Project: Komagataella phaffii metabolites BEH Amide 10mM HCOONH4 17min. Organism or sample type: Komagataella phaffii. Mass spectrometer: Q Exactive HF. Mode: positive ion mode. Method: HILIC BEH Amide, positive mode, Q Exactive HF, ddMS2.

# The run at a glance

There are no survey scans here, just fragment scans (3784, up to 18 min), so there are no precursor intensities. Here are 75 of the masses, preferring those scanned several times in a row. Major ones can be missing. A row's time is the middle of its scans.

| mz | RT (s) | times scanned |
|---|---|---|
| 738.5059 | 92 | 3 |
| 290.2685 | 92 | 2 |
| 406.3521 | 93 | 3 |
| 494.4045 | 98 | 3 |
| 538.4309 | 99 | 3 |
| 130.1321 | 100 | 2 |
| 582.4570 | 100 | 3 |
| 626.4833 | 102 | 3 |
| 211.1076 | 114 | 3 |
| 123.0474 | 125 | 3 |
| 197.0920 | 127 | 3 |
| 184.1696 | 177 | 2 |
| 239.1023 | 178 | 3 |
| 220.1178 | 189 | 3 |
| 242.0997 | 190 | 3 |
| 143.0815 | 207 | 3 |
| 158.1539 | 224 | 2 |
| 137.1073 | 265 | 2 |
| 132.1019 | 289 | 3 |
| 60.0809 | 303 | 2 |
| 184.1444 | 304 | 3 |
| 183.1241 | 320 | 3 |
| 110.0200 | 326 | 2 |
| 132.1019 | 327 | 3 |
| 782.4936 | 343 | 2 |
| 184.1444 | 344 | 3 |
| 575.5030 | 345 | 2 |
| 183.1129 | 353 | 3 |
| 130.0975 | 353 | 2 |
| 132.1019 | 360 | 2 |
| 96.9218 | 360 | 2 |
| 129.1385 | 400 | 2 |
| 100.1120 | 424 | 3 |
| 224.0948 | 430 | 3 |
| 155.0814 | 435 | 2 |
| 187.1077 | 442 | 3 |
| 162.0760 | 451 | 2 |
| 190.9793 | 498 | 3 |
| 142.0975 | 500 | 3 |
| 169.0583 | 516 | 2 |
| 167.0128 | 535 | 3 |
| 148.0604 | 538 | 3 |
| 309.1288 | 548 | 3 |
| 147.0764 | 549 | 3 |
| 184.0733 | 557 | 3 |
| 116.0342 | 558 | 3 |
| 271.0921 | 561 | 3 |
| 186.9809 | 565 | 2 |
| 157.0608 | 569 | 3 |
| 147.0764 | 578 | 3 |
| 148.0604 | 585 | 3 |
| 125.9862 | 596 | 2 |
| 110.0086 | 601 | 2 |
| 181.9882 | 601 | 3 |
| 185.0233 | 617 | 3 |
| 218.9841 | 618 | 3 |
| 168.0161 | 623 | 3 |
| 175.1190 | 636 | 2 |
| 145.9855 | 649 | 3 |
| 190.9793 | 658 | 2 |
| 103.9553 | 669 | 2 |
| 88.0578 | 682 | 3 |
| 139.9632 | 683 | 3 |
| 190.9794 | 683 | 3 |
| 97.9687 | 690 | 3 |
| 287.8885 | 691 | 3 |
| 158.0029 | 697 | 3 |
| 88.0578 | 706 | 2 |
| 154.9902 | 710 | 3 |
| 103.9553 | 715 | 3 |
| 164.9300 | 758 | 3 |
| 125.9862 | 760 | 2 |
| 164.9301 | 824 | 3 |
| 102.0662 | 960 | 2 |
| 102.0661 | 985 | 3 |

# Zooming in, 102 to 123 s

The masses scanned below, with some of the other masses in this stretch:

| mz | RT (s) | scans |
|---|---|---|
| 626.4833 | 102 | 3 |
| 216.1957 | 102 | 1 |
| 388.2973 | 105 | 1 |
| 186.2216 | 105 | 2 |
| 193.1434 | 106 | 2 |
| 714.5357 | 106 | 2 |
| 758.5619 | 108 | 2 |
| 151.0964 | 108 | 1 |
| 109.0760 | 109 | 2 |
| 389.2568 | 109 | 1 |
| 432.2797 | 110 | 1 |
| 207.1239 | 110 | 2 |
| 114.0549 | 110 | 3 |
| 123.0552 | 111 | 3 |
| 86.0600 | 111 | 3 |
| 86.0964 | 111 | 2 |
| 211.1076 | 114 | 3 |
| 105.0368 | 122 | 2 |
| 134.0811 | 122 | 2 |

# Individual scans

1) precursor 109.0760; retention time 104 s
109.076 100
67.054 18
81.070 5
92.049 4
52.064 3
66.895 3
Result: [M+H]+ of C6H8N2; best candidate, uncertain: 2,6-dimethylpyrazine, Cc1cncc(C)n1. Estimated probability 0.60.
Ranked candidates for C6H8N2 [M+H]+:
  2,6-dimethylpyrazine, Cc1cncc(C)n1 (60%)
  other (40%)
Annotated peaks:
  109.076 = precursor
  92.049 = C6H6N+ (loss of NH3)
  67.054 = C5H7+ (loss of CH2N2)

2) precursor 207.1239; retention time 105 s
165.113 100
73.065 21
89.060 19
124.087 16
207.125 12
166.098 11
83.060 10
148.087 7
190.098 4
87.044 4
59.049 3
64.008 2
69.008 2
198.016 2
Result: Ion formula C10H15N4O+; adduct and structure open. Estimated probability 0.99.
Annotated peaks:
  207.125 = precursor
  190.098 = C10H12N3O+ (loss of NH3)
  166.098 = C8H12N3O+ (loss of C2H3N)
  165.113 = C8H13N4+ (loss of C2H2O)
  148.087 = C8H10N3+ (loss of C2H5NO)
  124.087 = C6H10N3+ (loss of C4H5NO)
  83.060 = C4H7N2+
  73.065 = C4H9O+

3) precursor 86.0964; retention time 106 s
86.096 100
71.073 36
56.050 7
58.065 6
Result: Ion formula C5H12N+; adduct and structure open. Estimated probability 1.00. Likely class: Organonitrogen compounds.
Annotated peaks:
  86.096 = precursor
  58.065 = C3H8N+ (loss of C2H4)
  56.050 = C3H6N+ (loss of C2H6)

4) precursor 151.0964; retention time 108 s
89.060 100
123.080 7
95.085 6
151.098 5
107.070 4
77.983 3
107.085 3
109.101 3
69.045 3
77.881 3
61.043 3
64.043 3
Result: Ion formula probably C6H15O4+. The call may need more than this one scan. Estimated probability 0.78.
Ranked candidates for C6H14O4 [M+H]+:
  Triethylene glycol, OCCOCCOCCO (54%)
  other (46%)
Annotated peaks:
  151.098 = precursor
  89.060 = C4H9O2+ (loss of C2H6O2)

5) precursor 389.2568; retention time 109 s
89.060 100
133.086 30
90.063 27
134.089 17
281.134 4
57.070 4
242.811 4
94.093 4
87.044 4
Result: Low-mass fragments fit 133.086 C6H13O3+, 89.060 C4H9O2+. Possible markers: 133.086 (polyethylene glycol unit), 89.060 (polyethylene glycol unit).

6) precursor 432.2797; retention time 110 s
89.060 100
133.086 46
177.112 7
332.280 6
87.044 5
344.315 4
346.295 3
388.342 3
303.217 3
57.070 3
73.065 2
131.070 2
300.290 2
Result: Likely Nonaethylene glycol, OCCOCCOCCOCCOCCOCCOCCOCCOCCO (C18H38O10, [M+NH4]+). Estimated probability 0.85. Likely class: Organooxygen compounds.
Ranked candidates for C18H38O10 [M+NH4]+:
  Nonaethylene glycol, OCCOCCOCCOCCOCCOCCOCCOCCOCCO (85%)
  other (15%)
Annotated peaks:
  177.112 = C8H17O4+ from *CCOCCOCCOCCO
  133.086 = C6H13O3+ from *CCOCCOCCO
  89.060 = C4H9O2+ from *CCOCCO
  87.044 = C4H7O2+

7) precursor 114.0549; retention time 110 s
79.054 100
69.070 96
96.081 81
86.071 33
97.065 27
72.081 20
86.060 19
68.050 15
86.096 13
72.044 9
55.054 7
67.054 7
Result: C5H8NO2+; most likely C5H7NO2 as [M+H]+. No structure assigned.

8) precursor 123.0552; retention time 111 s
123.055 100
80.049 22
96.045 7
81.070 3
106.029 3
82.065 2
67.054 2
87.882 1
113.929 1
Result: [M+H]+ of C6H6N2O; a weak lead is Nicotinamide, NC(=O)c1cccnc1 or something close to it. Estimated probability 0.63. Likely class: Pyridines and derivatives.
Ranked candidates for C6H6N2O [M+H]+:
  Nicotinamide, NC(=O)c1cccnc1 (33%)
  Isonicotinamide, NC(=O)c1ccncc1 (18%)
  other (49%)
Annotated peaks:
  123.055 = precursor
  106.029 = C6H4NO+ (loss of NH3)
  96.045 = C5H6NO+ (loss of HCN)
  80.049 = C5H6N+ (loss of HNCO)
  67.054 = C5H7+ (loss of CN2O)

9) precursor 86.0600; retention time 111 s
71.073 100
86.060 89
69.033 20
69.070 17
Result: Ion formula probably C4H8NO+.

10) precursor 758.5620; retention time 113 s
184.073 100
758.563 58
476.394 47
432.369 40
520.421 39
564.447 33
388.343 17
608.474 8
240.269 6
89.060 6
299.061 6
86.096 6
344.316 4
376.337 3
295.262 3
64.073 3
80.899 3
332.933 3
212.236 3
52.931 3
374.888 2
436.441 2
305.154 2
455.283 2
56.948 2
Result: Low-mass fragments fit 89.060 C4H9O2+, 86.096 C5H12N+.

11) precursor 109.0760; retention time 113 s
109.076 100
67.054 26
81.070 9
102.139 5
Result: Likely 2,6-dimethylpyrazine, Cc1cncc(C)n1 (C6H8N2, [M+H]+). Estimated probability 0.70.
Ranked candidates for C6H8N2 [M+H]+:
  2,6-dimethylpyrazine, Cc1cncc(C)n1 (70%)
  3-diazocyclohexene, [N-]=[N+]=C1C=CCCC1 (3%)
  other (27%)
Annotated peaks:
  109.076 = precursor
  67.054 = C5H7+ (loss of CH2N2)

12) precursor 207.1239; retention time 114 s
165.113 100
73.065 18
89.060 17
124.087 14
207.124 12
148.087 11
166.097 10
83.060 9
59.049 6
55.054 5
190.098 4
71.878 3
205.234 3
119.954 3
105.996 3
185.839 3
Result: Ion formula C10H15N4O+; adduct and structure open. Estimated probability 0.99.
Annotated peaks:
  207.124 = precursor
  166.097 = C8H12N3O+ (loss of C2H3N)
  165.113 = C8H13N4+ (loss of C2H2O)
  148.087 = C8H10N3+ (loss of C2H5NO)
  124.087 = C6H10N3+ (loss of C4H5NO)
  83.060 = C4H7N2+
  73.065 = C4H9O+
  59.049 = C3H7O+
  55.054 = C4H7+

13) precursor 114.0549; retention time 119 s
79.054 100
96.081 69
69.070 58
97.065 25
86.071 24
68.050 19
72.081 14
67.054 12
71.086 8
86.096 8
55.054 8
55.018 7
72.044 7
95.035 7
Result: C5H8NO2+; most likely C5H7NO2 as [M+H]+. No structure assigned.

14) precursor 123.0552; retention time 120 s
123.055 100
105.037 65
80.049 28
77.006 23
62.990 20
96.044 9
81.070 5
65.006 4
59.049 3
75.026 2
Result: Ion formula C6H7N2O+; adduct and structure open. This scan alone may not settle the call.

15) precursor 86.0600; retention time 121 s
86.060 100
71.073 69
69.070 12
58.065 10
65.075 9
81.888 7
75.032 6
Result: Ion formula probably C4H8NO+.

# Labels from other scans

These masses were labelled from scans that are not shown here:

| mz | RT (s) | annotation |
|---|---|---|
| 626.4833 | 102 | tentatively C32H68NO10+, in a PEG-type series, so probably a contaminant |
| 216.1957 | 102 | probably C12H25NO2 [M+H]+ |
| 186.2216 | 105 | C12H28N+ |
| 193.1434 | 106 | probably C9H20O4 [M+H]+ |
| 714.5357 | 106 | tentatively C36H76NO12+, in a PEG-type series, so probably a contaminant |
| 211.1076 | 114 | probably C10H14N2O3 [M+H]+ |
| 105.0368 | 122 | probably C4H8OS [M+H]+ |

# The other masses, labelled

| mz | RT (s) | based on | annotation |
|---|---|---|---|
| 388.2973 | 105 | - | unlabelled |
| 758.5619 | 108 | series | probably an ethoxylated polymer, in a series 44.026 Da apart in neutral mass |
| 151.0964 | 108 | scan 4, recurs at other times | tentatively C6H15O4+ (perhaps background, or a peak's tail) |
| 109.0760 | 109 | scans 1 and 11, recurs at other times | likely 2,6-dimethylpyrazine, C6H8N2 [M+H]+ (perhaps background, or a peak's tail) |
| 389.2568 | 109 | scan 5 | unlabelled |
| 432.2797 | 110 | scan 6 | likely Nonaethylene glycol, C18H38O10 [M+NH4]+, usually a lab contaminant |
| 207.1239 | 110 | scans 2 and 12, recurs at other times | C10H15N4O+ (perhaps background, or a peak's tail) |
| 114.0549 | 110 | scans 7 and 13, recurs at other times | probably C5H7NO2 [M+H]+ (perhaps background, or a peak's tail) |
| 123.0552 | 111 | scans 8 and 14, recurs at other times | tentatively Nicotinamide or an isomer, C6H6N2O [M+H]+ (perhaps background, or a peak's tail) |
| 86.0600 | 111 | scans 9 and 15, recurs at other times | tentatively C4H8NO+ (perhaps background, or a peak's tail) |
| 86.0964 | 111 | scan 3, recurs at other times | C5H12N+ (perhaps background, or a peak's tail) |
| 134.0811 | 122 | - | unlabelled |